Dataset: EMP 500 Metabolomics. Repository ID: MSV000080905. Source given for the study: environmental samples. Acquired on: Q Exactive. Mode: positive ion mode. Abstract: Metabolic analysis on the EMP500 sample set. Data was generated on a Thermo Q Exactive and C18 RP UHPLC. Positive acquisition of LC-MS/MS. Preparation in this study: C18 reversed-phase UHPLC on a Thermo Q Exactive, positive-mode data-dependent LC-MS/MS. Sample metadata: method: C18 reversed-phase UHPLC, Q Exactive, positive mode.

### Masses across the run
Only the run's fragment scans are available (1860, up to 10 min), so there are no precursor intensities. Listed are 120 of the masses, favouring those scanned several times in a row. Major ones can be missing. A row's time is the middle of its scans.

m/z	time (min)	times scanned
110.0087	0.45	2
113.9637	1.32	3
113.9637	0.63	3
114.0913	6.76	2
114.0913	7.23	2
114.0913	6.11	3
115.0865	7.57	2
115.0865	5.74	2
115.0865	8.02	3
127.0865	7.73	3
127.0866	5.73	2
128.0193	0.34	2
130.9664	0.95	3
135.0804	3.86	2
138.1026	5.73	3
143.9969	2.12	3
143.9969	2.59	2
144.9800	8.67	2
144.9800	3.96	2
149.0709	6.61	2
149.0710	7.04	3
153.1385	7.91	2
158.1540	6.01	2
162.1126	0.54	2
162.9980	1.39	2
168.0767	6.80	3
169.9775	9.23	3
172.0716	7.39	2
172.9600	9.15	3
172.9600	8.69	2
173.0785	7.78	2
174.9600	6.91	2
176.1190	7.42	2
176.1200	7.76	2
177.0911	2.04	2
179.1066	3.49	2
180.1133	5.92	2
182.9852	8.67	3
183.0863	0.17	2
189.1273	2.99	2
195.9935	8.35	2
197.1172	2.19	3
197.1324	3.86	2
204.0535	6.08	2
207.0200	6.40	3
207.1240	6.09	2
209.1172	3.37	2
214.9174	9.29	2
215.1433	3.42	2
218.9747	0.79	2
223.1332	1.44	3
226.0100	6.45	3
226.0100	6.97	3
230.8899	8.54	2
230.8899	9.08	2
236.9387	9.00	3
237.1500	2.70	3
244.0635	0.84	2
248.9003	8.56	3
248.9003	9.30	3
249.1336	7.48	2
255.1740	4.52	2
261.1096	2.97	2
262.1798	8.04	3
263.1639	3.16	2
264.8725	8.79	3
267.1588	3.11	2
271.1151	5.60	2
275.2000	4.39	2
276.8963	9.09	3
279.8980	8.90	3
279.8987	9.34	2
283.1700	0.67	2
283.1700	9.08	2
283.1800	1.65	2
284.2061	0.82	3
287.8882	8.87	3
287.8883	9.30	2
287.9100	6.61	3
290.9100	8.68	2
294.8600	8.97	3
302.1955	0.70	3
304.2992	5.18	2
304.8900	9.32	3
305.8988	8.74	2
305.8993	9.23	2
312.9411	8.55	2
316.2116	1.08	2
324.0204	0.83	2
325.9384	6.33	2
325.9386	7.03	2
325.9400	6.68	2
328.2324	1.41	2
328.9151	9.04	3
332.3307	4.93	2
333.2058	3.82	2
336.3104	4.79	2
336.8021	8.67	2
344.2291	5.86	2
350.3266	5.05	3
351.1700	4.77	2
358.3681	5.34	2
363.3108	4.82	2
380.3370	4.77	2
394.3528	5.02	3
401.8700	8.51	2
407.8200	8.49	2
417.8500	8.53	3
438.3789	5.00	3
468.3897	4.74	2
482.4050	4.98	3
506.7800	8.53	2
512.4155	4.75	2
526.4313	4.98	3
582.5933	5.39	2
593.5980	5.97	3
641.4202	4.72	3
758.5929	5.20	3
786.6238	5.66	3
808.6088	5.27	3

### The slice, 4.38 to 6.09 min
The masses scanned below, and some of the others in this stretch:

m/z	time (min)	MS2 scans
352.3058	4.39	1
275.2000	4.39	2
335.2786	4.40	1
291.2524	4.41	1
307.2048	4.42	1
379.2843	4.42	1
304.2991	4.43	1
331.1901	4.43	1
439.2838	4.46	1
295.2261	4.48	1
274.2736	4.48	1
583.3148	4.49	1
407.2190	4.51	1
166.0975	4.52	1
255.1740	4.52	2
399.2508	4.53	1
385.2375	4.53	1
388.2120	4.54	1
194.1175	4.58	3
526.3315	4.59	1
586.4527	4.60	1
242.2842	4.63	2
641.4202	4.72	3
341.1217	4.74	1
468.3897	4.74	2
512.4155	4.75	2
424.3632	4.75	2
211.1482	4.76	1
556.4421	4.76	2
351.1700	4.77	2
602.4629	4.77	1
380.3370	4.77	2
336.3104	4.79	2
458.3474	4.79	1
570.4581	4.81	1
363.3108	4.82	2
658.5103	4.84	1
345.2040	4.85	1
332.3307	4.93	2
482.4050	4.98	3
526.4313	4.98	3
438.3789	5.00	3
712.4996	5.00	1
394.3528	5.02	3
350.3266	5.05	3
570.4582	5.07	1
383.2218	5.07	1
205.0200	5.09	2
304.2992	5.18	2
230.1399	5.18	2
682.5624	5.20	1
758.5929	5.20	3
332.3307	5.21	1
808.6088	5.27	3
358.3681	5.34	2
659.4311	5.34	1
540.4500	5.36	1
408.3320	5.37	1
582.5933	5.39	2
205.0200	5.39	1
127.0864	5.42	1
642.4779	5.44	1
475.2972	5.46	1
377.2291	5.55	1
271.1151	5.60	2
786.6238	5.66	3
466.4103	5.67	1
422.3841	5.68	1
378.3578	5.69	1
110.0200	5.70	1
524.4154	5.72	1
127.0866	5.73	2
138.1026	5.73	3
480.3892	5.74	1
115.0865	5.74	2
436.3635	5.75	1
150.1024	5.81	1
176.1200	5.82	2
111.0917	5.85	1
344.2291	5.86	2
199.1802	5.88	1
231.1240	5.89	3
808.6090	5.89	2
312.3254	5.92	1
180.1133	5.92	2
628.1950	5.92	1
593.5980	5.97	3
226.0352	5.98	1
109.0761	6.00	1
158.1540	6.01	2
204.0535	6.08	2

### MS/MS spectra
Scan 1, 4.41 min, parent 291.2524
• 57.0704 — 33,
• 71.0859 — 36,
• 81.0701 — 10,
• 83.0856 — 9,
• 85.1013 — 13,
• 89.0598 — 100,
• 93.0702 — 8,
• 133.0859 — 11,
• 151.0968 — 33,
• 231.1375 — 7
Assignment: Likely 2-[2-(2-decoxyethoxy)ethoxy]ethanol, CCCCCCCCCCOCCOCCOCCO or a close isomer (C16H34O4, [M+H]+). Likely class: Organooxygen compounds.
Peak formulas, by exact mass: 57.0704 C4H9+; 71.0859 C5H11+; 81.0701 C6H9+; 83.0856 C6H11+; 85.1013 C6H13+; 93.0702 C7H9+; 151.0968 C6H15O4+

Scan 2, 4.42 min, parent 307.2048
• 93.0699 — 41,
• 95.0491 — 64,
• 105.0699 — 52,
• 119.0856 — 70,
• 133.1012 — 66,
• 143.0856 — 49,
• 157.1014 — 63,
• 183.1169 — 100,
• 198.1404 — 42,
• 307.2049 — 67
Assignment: Tentative composition C22H27O+.
Peak formulas, by exact mass: 93.0699 C7H9+; 95.0491 C6H7O+; 105.0699 C8H9+; 119.0856 C9H11+; 133.1012 C10H13+; 143.0856 C11H11+; 157.1014 C12H13+; 183.1169 C14H15+; 198.1404 C15H18+•; 307.2049 C22H27O+ precursor

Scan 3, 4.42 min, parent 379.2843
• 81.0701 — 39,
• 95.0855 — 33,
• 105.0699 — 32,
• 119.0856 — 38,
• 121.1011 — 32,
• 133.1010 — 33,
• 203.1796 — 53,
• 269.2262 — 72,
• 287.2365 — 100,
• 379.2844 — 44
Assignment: Ion formula C23H39O4+; adduct and structure open. Likely class: Glycerolipids.
Peak formulas, by exact mass: 81.0701 C6H9+; 95.0855 C7H11+; 105.0699 C8H9+; 119.0856 C9H11+; 121.1011 C9H13+; 133.1010 C10H13+; 203.1796 C15H23+; 269.2262 C20H29+; 287.2365 C20H31O+; 379.2844 C23H39O4+ precursor

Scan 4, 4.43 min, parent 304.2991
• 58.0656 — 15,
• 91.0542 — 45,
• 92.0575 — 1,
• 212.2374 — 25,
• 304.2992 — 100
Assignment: Likely Benzododecinium, CCCCCCCCCCCC[N+](C)(C)Cc1ccccc1 or a close isomer (C21H38N, [M]+). Likely class: Benzene and substituted derivatives.
Peak formulas, by exact mass: 58.0656 C3H8N+; 91.0542 C7H7+; 212.2374 C14H30N+; 304.2992 C21H38N+ precursor

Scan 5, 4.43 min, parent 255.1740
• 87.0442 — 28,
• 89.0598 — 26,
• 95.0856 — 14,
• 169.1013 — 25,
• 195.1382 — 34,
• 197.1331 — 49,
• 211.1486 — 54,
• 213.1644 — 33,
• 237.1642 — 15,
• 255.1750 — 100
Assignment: Ion formula C18H23O+; adduct and structure open.
Peak formulas, by exact mass: 95.0856 C7H11+; 169.1013 C13H13+; 197.1331 C15H17+; 211.1486 C16H19+; 213.1644 C16H21+; 237.1642 C18H21+; 255.1750 C18H23O+ precursor

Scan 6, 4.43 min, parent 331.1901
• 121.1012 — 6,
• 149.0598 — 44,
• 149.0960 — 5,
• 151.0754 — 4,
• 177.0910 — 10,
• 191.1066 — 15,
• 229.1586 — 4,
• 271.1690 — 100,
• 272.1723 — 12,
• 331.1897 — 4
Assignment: C20H27O4+; most likely C20H26O4 as [M+H]+. No structure assigned.
Peak formulas, by exact mass: 121.1012 C9H13+; 149.0598 C9H9O2+; 149.0960 C10H13O+; 177.0910 C11H13O2+; 191.1066 C12H15O2+; 229.1586 C16H21O+; 271.1690 C18H23O2+; 331.1897 C20H27O4+ precursor

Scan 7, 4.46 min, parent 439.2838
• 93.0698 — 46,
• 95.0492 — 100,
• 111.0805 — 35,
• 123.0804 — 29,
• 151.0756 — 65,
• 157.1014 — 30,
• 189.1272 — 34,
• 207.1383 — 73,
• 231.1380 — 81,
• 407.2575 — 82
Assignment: Tentative composition C28H39O4+.
Peak formulas, by exact mass: 93.0698 C7H9+; 95.0492 C6H7O+; 111.0805 C7H11O+; 123.0804 C8H11O+; 151.0756 C9H11O2+; 157.1014 C12H13+; 189.1272 C13H17O+; 207.1383 C13H19O2+; 231.1380 C15H19O2+; 407.2575 C27H35O3+

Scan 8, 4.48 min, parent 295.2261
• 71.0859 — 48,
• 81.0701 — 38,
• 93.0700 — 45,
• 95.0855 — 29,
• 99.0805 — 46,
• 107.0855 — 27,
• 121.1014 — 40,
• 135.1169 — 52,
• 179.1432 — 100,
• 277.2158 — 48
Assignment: [M+H]+ of FA 18:3;O, C18H30O3; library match, given at the level the spectrum supports. Compound class: fatty acid.
Peak formulas, by exact mass: 71.0859 C5H11+; 81.0701 C6H9+; 93.0700 C7H9+; 95.0855 C7H11+; 99.0805 C6H11O+; 107.0855 C8H11+; 121.1014 C9H13+; 135.1169 C10H15+; 179.1432 C12H19O+; 277.2158 C18H29O2+

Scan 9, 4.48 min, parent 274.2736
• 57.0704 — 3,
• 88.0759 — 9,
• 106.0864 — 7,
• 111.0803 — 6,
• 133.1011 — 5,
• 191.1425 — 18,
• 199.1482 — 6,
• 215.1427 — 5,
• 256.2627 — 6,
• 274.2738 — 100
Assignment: Tentative composition C16H36NO2+.
Peak formulas, by exact mass: 57.0704 C4H9+; 88.0759 C4H10NO+; 106.0864 C4H12NO2+; 111.0803 C7H11O+; 256.2627 C16H34NO+; 274.2738 C16H36NO2+ precursor

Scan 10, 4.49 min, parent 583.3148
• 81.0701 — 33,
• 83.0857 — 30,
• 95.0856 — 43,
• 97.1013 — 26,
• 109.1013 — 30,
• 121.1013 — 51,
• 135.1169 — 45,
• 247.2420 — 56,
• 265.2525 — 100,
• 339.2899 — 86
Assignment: A weak lead: SQMG 18:1, C27H50O11S, [M+H]+.
Peak formulas, by exact mass: 81.0701 C6H9+; 83.0857 C6H11+; 95.0856 C7H11+; 97.1013 C7H13+; 109.1013 C8H13+; 121.1013 C9H13+; 135.1169 C10H15+; 247.2420 C18H31+; 265.2525 C18H33O+; 339.2899 C21H39O3+

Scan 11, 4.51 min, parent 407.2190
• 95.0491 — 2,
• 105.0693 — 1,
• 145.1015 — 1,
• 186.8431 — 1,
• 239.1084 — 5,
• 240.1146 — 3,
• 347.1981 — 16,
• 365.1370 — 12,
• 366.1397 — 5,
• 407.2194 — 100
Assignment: Tentatively Megestrol acetate, CC(=O)OC1(C(C)=O)CCC2C3C=C(C)C4=CC(=O)CCC4(C)C3CCC21C or a related isomer (C24H32O4, [M+Na]+).

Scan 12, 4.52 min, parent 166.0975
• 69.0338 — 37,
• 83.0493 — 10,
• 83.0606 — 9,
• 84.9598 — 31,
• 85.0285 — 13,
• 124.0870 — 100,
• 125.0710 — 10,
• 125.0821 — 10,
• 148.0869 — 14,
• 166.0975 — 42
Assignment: C8H12N3O+; most likely C8H11N3O as [M+H]+. No structure assigned.
Peak formulas, by exact mass: 69.0338 C4H5O+; 83.0493 C5H7O+; 83.0606 C4H7N2+; 124.0870 C6H10N3+; 125.0710 C6H9N2O+; 148.0869 C8H10N3+; 166.0975 C8H12N3O+ precursor

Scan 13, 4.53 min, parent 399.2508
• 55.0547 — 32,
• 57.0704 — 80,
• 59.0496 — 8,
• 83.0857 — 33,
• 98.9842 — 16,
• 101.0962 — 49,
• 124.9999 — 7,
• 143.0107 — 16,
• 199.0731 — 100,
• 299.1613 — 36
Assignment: Tri(butoxyethyl)phosphate, CCCCOCCOP(=O)(OCCOCCCC)OCCOCCCC; C18H39O7P, [M+H]+. No standard was run. Likely class: Organic phosphoric acids and derivatives.
Chance of each structure for C18H39O7P [M+H]+: Tri(butoxyethyl)phosphate, CCCCOCCOP(=O)(OCCOCCCC)OCCOCCCC 0.97; something else 0.03
Peak formulas, by exact mass: 55.0547 C4H7+; 57.0704 C4H9+ (piece *CCCC); 59.0496 C3H7O+; 83.0857 C6H11+; 98.9842 H4O4P+; 101.0962 C6H13O+ (piece *CCOCCCC); 124.9999 C2H6O4P+; 143.0107 C2H8O5P+; 199.0731 C6H16O5P+; 299.1613 C12H28O6P+ (piece *OP(=O)(OCCOCCCC)OCCOCCCC)

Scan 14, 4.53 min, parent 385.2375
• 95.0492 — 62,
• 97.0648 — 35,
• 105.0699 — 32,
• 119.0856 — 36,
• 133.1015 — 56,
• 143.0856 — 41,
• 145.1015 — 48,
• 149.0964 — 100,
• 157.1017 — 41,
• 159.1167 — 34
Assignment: Elutes with scan 11, and together they fit one molecule, C24H32O4, as [M+Na]+ there and [M+H]+ here. Likely Megestrol acetate, CC(=O)OC1(C(C)=O)CCC2C3C=C(C)C4=CC(=O)CCC4(C)C3CCC21C or a close isomer (C24H32O4, [M+H]+).
Chance of each structure: Megestrol acetate, CC(=O)OC1(C(C)=O)CCC2C3C=C(C)C4=CC(=O)CCC4(C)C3CCC21C as [M+H]+ 0.46; Etynodiol diacetate, C#CC1(OC(C)=O)CCC2C3CCC4=CC(OC(C)=O)CCC4C3CCC21C as [M+H]+ 0.20; 6b-Hydroxy-medroxyprogesterone 17-acetate, CC(=O)OC1(C(C)=O)CCC2C3CC(C)(O)C4=CC(=O)CCC4(C)C3CCC21C as [M+H-H2O]+ 0.11; something else 0.23
Peak formulas, by exact mass: 95.0492 C6H7O+; 97.0648 C6H9O+; 105.0699 C8H9+; 119.0856 C9H11+; 133.1015 C10H13+; 143.0856 C11H11+; 145.1015 C11H13+; 149.0964 C10H13O+; 157.1017 C12H13+; 159.1167 C12H15+

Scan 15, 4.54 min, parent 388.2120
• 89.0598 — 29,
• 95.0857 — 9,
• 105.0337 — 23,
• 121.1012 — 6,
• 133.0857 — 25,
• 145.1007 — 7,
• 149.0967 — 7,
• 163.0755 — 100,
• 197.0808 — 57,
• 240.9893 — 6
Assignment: Tentative composition C22H30NO5+.
Peak formulas, by exact mass: 95.0857 C7H11+; 105.0337 C7H5O+; 121.1012 C9H13+; 145.1007 C11H13+; 149.0967 C10H13O+; 163.0755 C10H11O2+; 197.0808 C10H13O4+

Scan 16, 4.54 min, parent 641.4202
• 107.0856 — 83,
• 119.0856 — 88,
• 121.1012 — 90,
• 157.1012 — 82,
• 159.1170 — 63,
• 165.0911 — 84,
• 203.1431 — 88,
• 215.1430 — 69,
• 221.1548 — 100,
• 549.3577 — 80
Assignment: Ion formula C42H57O5+; adduct and structure open. Likely class: Prenol lipids.
Chance of each structure for C42H58O6 [M+H-H2O]+: Fucoxanthin, CC(=O)OC1CC(C)(C)C(=C=CC(C)=CC=CC(C)=CC=CC=C(C)C=CC=C(C)C(=O)CC23OC2(C)CC(O)CC3(C)C)C(C)(O)C1 0.23; something else 0.77
Peak formulas, by exact mass: 107.0856 C8H11+; 119.0856 C9H11+; 121.1012 C9H13+; 157.1012 C12H13+; 159.1170 C12H15+; 165.0911 C10H13O2+; 203.1431 C14H19O+; 215.1430 C15H19O+; 221.1548 C14H21O2+; 549.3577 C35H49O5+

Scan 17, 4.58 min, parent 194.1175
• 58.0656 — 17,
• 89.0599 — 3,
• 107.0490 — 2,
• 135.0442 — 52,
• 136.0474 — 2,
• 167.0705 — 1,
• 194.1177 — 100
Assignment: C11H16NO2+; most likely C11H16NO2 as [M]+. No structure assigned.
Chance of each structure for C11H16NO2 [M]+: (4-carboxyphenyl)methyl-trimethylazanium, C[N+](C)(C)Cc1ccc(C(=O)O)cc1 0.57; (3-carboxyphenyl)methyl-trimethylazanium, C[N+](C)(C)Cc1cccc(C(=O)O)c1 0.06; something else 0.37
Peak formulas, by exact mass: 58.0656 C3H8N+; 107.0490 C7H7O+; 135.0442 C8H7O2+; 194.1177 C11H16NO2+ precursor

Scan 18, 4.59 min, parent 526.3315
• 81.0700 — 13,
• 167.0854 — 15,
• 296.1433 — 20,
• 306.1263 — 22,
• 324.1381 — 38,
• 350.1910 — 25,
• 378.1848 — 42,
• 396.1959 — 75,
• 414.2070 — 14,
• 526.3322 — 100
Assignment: Candidate ion formulas, none certain: C35H44NO3+, score 0.74. Under C35H44NO3+: peaks explained: 414.2070 C27H28NO3+, 396.1959 C27H26NO2+, 350.1910 C26H24N+, 324.1381 C23H18NO+, 296.1433 C22H18N+, 167.0854 C13H11+, 81.0700 C6H9+. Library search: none.

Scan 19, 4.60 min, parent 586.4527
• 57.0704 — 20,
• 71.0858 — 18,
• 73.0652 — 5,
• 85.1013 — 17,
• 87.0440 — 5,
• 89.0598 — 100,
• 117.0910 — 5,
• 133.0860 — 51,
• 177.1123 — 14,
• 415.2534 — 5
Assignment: Tentatively CCCCCCCCCCCOCCOCCOCCOCCOCCOCCOCCOCCOCCO or a related isomer (C29H60O10, [M+NH4]+).
Peak formulas, by exact mass: 57.0704 C4H9+; 71.0858 C5H11+; 73.0652 C4H9O+; 85.1013 C6H13+; 87.0440 C4H7O2+; 89.0598 C4H9O2+; 117.0910 C6H13O2+; 133.0860 C6H13O3+; 177.1123 C8H17O4+; 415.2534 C18H39O10+

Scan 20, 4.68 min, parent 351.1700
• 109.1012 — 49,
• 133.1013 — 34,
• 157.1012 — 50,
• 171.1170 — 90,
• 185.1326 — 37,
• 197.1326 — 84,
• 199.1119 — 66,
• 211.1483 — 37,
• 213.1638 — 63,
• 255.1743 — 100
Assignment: Candidate ion formulas, none certain: C21H23N2O3+, score 0.78. Top candidate: [M+H]+ of C21H22N2O3. Under C21H23N2O3+: fragments: 255.1743 C18H23O+, 211.1483 C16H19+, 199.1119 C14H15O+, 197.1326 C15H17+, 185.1326 C14H17+, 171.1170 C13H15+, 157.1012 C12H13+, 133.1013 C10H13+, 109.1012 C8H13+. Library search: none.

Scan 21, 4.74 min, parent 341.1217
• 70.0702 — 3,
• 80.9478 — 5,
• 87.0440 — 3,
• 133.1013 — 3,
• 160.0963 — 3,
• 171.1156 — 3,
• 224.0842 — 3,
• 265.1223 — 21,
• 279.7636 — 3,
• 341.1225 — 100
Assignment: Fragments with one fitting formula: 133.1013 C10H13+, 87.0440 C4H7O2+. No formula scored well. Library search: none.

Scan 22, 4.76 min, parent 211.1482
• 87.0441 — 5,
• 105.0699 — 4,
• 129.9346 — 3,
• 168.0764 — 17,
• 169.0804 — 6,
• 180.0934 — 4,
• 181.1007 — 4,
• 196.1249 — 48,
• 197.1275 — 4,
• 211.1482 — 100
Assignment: Tentative composition C16H19+.
Peak formulas, by exact mass: 105.0699 C8H9+; 181.1007 C14H13+; 196.1249 C15H16+•; 211.1482 C16H19+ precursor

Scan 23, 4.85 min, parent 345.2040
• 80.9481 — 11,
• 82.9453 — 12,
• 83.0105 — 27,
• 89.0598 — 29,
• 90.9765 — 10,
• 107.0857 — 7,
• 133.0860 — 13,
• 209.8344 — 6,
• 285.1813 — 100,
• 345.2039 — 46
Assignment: C19H30NaO4+; most likely C19H30O4 as [M+Na]+. No structure assigned.
Peak formulas, by exact mass: 83.0105 C2H4NaO2+; 107.0857 C8H11+; 285.1813 C17H26NaO2+; 345.2039 C19H30NaO4+ precursor

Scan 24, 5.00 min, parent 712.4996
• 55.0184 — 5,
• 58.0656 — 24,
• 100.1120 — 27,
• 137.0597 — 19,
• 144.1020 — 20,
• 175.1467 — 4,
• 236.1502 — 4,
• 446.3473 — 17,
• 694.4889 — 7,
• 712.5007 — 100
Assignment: Precursor loses H2O to 694.4889. Candidate ion formulas, none certain: C39H70NO10+, score 0.90. Top candidate: [M+H]+ of C39H69NO10. Under C39H70NO10+: fragments: 694.4889 C39H68NO9+, 446.3473 C24H48NO6+, 236.1502 C10H22NO5+, 144.1020 C7H14NO2+, 137.0597 C8H9O2+, 100.1120 C6H14N+, 58.0656 C3H8N+, 55.0184 C3H3O+. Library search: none.

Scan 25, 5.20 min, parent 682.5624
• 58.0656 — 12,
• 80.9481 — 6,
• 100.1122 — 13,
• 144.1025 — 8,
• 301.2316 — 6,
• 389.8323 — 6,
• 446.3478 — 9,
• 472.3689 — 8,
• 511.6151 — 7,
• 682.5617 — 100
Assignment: Tentative composition C40H76NO7+.
Peak formulas, by exact mass: 58.0656 C3H8N+; 100.1122 C6H14N+; 144.1025 C7H14NO2+; 446.3478 C24H48NO6+; 682.5617 C40H76NO7+ precursor

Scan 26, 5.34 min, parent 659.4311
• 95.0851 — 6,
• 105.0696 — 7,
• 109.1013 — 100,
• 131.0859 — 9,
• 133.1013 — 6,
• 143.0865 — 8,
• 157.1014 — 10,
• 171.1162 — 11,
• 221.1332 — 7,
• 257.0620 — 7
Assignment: [M+H]+ of C42H58O6, probably Fucoxanthin, CC(=O)OC1CC(C)(C)C(=C=CC(C)=CC=CC(C)=CC=CC=C(C)C=CC=C(C)C(=O)CC23OC2(C)CC(O)CC3(C)C)C(C)(O)C1. Likely class: Prenol lipids.
Chance of each structure for C42H58O6 [M+H]+: Fucoxanthin, CC(=O)OC1CC(C)(C)C(=C=CC(C)=CC=CC(C)=CC=CC=C(C)C=CC=C(C)C(=O)CC23OC2(C)CC(O)CC3(C)C)C(C)(O)C1 0.89; CC(=O)OC1CC(O)C(=C=C(C)C(C)=CC=CC(C)=CC=CC=C(C)C=CC=C(C)C(=O)CC23OC2(C)CC(O)CC3(C)C)C(C)(C)C1 0.05; something else 0.06
Peak formulas, by exact mass: 95.0851 C7H11+; 105.0696 C8H9+; 109.1013 C8H13+; 131.0859 C10H11+; 133.1013 C10H13+; 143.0865 C11H11+; 157.1014 C12H13+; 171.1162 C13H15+; 221.1332 C17H17+

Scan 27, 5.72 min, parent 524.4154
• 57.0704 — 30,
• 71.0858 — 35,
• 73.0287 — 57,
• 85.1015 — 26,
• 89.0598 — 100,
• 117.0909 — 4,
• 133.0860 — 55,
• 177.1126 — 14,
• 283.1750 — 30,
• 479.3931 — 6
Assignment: C27H58NO8+; most likely C27H54O8 as [M+NH4]+. No structure assigned.
Chance of each structure for C27H54O8 [M+NH4]+: CCCCCCCCCCCCCCOCCOCCOCCOCCOCCOCCOC=O (in silico) 0.14; something else 0.86
Peak formulas, by exact mass: 57.0704 C4H9+; 71.0858 C5H11+; 73.0287 C3H5O2+; 85.1015 C6H13+; 283.1750 C12H27O7+; 479.3931 C26H55O7+

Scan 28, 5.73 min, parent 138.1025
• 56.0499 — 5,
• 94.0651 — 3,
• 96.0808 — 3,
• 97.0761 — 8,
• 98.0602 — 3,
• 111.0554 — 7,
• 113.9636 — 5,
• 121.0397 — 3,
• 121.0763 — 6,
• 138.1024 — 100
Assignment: Ion formula C7H12N3+; adduct and structure open.
Peak formulas, by exact mass: 56.0499 C3H6N+; 94.0651 C6H8N+; 96.0808 C6H10N+; 97.0761 C5H9N2+; 121.0763 C7H9N2+; 138.1024 C7H12N3+ precursor

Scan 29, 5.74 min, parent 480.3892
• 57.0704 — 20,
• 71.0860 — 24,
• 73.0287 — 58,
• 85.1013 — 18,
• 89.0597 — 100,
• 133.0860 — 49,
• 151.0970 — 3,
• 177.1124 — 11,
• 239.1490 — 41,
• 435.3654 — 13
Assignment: C25H54NO7+; most likely C25H50O7 as [M+NH4]+. No structure assigned. Likely class: Carboxylic acids and derivatives.
Chance of each structure for C25H50O7 [M+NH4]+: CCCCCCCCCCCCCCOCCOCCOCCOCCOCCOC=O (in silico) 0.11; CCCCCCCCCCCCCOCCOCCOCCOCCOCCOC(C)=O 0.05; something else 0.84
Peak formulas, by exact mass: 57.0704 C4H9+; 71.0860 C5H11+; 73.0287 C3H5O2+; 85.1013 C6H13+; 239.1490 C10H23O6+

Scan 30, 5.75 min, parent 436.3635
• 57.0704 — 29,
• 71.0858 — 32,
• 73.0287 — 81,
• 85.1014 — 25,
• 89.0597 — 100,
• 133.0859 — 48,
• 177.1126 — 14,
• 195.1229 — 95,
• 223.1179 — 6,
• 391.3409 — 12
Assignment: C23H50NO6+; most likely C23H46O6 as [M+NH4]+. No structure assigned.
Chance of each structure for C23H46O6 [M+NH4]+: CCCCCCCCCCCCCCOCCOCCOCCOCCOC=O (in silico) 0.21; something else 0.79
Peak formulas, by exact mass: 57.0704 C4H9+; 71.0858 C5H11+; 73.0287 C3H5O2+; 85.1014 C6H13+; 195.1229 C8H19O5+; 223.1179 C9H19O6+; 391.3409 C22H47O5+

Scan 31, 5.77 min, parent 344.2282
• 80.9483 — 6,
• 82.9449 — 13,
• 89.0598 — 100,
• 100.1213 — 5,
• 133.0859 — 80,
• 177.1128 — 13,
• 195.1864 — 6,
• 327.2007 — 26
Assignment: heptaethylene glycol, OCCOCCOCCOCCOCCOCCOCCO; C14H30O8, [M+NH4]+. No standard was run. Likely class: Organooxygen compounds.
Chance of each structure for C14H30O8 [M+NH4]+: heptaethylene glycol, OCCOCCOCCOCCOCCOCCOCCO 0.94; something else 0.06
Peak formulas, by exact mass: 89.0598 C4H9O2+ (piece *CCOCCO); 133.0859 C6H13O3+ (piece *CCOCCOCCO); 177.1128 C8H17O4+ (piece *CCOCCOCCOCCO); 327.2007 C14H31O8+

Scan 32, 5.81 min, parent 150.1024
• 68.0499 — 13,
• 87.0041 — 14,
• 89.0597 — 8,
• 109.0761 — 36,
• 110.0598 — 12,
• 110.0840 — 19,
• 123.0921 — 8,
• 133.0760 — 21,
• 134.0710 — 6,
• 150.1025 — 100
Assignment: Ion formula C8H12N3+; adduct and structure open.
Peak formulas, by exact mass: 68.0499 C4H6N+; 109.0761 C6H9N2+; 123.0921 C7H11N2+; 133.0760 C8H9N2+; 134.0710 C7H8N3+; 150.1025 C8H12N3+ precursor

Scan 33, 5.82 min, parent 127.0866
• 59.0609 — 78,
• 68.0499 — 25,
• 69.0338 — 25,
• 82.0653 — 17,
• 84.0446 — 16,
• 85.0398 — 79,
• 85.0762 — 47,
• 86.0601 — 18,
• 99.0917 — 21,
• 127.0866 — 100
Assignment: C6H11N2O+; most likely C6H10N2O as [M+H]+. No structure assigned.
Chance of each structure for C6H10N2O [M+H]+: 2,4-dimethyl-4,5-dihydro-1H-pyrimidin-6-one, CC1=NC(C)CC(=O)N1 0.27; 2-methyl-1,4,5,6-tetrahydro-1,3-diazepin-7-one, CC1=NCCCC(=O)N1 0.06; something else 0.67
Peak formulas, by exact mass: 59.0609 C2H7N2+; 68.0499 C4H6N+; 69.0338 C4H5O+; 82.0653 C5H8N+; 84.0446 C4H6NO+; 85.0398 C3H5N2O+; 85.0762 C4H9N2+; 86.0601 C4H8NO+; 99.0917 C5H11N2+; 127.0866 C6H11N2O+ precursor

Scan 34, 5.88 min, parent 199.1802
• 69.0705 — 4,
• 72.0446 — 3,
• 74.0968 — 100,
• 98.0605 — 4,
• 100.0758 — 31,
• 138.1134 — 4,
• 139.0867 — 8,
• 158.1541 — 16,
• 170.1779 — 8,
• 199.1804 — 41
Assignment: C11H23N2O+; most likely C11H22N2O as [M+H]+. No structure assigned.
Chance of each structure for C11H22N2O [M+H]+: 3-cyclohexyl-1,1-diethylurea, CCN(CC)C(=O)NC1CCCCC1 0.36; something else 0.64
Peak formulas, by exact mass: 74.0968 C4H12N+; 98.0605 C5H8NO+; 100.0758 C5H10NO+; 158.1541 C9H20NO+; 199.1804 C11H23N2O+ precursor

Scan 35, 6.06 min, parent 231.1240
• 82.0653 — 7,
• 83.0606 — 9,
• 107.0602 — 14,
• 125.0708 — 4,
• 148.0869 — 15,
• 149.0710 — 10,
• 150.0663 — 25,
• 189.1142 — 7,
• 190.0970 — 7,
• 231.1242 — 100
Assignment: C12H15N4O+; most likely C12H14N4O as [M+H]+. No structure assigned.
Peak formulas, by exact mass: 82.0653 C5H8N+; 83.0606 C4H7N2+; 107.0602 C6H7N2+; 125.0708 C6H9N2O+; 148.0869 C8H10N3+; 149.0710 C8H9N2O+; 150.0663 C7H8N3O+; 189.1142 C10H13N4+; 190.0970 C10H12N3O+; 231.1242 C12H15N4O+ precursor

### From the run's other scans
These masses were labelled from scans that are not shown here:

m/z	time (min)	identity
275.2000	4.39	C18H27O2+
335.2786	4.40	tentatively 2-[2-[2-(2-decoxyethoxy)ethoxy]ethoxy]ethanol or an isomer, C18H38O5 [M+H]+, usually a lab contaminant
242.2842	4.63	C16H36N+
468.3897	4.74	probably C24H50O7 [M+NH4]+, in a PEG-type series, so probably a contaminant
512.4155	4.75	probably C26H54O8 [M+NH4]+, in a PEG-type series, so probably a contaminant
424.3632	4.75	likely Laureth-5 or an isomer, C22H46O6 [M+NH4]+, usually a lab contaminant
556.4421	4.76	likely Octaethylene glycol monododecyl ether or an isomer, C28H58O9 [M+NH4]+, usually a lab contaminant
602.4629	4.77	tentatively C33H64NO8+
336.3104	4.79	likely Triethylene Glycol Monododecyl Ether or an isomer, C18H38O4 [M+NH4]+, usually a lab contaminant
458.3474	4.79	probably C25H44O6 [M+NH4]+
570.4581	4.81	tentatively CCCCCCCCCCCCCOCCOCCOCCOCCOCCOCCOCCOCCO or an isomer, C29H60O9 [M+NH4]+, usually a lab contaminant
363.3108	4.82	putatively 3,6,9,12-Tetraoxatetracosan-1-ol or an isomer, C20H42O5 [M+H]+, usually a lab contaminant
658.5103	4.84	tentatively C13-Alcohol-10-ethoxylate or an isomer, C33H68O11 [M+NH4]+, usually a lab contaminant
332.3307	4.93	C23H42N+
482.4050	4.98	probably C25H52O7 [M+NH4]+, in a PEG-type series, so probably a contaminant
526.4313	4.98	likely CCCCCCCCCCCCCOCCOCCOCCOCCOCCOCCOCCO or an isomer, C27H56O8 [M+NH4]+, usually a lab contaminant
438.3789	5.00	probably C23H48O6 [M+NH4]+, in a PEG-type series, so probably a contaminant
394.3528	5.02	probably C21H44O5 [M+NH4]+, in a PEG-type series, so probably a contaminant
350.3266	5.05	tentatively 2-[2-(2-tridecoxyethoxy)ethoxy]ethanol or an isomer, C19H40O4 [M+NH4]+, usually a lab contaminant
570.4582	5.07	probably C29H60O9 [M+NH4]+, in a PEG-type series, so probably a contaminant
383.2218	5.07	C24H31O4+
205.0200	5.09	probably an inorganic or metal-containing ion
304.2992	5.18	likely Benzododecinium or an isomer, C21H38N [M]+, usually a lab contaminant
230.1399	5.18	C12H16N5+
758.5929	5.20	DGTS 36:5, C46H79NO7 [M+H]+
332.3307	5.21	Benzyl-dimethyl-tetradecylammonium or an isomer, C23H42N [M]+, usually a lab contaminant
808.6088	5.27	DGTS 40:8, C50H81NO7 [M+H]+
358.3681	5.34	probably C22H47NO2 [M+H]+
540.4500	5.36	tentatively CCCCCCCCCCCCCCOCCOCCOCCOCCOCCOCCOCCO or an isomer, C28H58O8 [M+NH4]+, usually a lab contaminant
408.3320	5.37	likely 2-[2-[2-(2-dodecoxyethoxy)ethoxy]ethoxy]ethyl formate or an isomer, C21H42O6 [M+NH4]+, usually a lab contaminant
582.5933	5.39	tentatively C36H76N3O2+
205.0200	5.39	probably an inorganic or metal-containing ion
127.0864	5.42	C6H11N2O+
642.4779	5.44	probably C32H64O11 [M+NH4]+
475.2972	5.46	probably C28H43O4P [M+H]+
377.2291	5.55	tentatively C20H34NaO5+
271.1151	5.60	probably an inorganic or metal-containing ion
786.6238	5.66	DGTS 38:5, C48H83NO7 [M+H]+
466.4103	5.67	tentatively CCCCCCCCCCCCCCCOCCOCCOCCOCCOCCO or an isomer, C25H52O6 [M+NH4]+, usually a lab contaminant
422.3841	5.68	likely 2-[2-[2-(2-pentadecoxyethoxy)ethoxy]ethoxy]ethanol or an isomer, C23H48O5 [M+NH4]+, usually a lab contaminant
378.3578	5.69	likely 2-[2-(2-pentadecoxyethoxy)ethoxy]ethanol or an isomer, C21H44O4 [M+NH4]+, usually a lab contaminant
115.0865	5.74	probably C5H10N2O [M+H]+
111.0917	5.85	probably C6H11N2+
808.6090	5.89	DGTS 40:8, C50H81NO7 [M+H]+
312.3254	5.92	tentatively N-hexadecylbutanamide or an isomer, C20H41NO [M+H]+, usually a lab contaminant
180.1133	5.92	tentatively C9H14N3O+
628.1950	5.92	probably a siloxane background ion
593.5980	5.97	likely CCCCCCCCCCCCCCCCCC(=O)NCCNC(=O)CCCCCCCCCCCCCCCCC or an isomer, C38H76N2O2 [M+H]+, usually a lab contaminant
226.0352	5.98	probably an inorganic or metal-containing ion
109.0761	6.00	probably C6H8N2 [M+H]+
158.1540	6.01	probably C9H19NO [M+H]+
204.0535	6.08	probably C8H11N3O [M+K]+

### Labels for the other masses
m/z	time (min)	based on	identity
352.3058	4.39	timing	probably [M+NH4]+ of the molecule that gives 335.2786 (C18H38O5), usually a lab contaminant
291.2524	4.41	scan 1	likely 2-[2-(2-decoxyethoxy)ethoxy]ethanol or an isomer, C16H34O4 [M+H]+, usually a lab contaminant
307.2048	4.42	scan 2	tentatively C22H27O+
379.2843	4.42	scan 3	C23H39O4+
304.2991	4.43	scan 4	likely Benzododecinium or an isomer, C21H38N [M]+, usually a lab contaminant
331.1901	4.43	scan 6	probably C20H26O4 [M+H]+
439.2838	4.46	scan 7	tentatively C28H39O4+
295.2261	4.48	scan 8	putatively FA 18:3;O, C18H30O3 [M+H]+
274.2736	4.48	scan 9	tentatively C16H36NO2+
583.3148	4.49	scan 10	tentatively SQMG 18:1, C27H50O11S [M+H]+
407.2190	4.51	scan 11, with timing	probably [M+Na]+ of the molecule that gives 385.2375 (likely Megestrol acetate or an isomer)
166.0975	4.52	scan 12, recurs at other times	probably C8H11N3O [M+H]+ (perhaps background, or a peak's tail)
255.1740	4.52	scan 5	C18H23O+
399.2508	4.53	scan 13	Tri(butoxyethyl)phosphate, C18H39O7P [M+H]+, usually a lab contaminant
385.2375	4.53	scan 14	likely Megestrol acetate or an isomer, C24H32O4 [M+H]+
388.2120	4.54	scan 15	tentatively C22H30NO5+
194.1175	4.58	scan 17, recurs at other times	probably C11H16NO2 [M]+ (perhaps background, or a peak's tail)
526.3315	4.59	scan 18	unknown
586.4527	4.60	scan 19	tentatively CCCCCCCCCCCOCCOCCOCCOCCOCCOCCOCCOCCOCCO or an isomer, C29H60O10 [M+NH4]+, usually a lab contaminant
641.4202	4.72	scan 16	C42H57O5+
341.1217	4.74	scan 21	unknown
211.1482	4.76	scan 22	tentatively C16H19+
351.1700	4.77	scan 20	unknown
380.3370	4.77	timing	probably [M+NH4]+ of the molecule that gives 363.3108 (putatively 3,6,9,12-Tetraoxatetracosan-1-ol or an isomer), usually a lab contaminant
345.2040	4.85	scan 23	probably C19H30O4 [M+Na]+
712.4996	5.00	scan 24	unknown
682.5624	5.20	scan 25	tentatively C40H76NO7+
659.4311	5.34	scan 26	likely Fucoxanthin, C42H58O6 [M+H]+
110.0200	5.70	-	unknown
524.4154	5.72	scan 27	probably C27H54O8 [M+NH4]+
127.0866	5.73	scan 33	probably C6H10N2O [M+H]+
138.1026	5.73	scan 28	C7H12N3+
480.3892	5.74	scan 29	probably C25H50O7 [M+NH4]+
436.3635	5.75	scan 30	probably C23H46O6 [M+NH4]+
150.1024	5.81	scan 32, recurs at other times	C8H12N3+ (perhaps background, or a peak's tail)
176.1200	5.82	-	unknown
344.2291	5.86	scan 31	heptaethylene glycol, C14H30O8 [M+NH4]+, usually a lab contaminant
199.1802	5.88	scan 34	probably C11H22N2O [M+H]+
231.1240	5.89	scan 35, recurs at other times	probably C12H14N4O [M+H]+ (perhaps background, or a peak's tail)

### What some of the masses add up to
- At 4.40 min, 2 masses probably come from one molecule, tentatively 2-[2-[2-(2-decoxyethoxy)ethoxy]ethoxy]ethanol or an isomer (C18H38O5), usually a lab contaminant: 335.2786 [M+H]+ and 352.3058 [M+NH4]+.
- At 4.53 min, 2 masses probably come from one molecule, likely Megestrol acetate or an isomer (C24H32O4): 385.2375 [M+H]+ and 407.2190 [M+Na]+.
- At 4.82 min, 2 masses probably come from one molecule, putatively 3,6,9,12-Tetraoxatetracosan-1-ol or an isomer (C20H42O5), usually a lab contaminant: 363.3108 [M+H]+ and 380.3370 [M+NH4]+.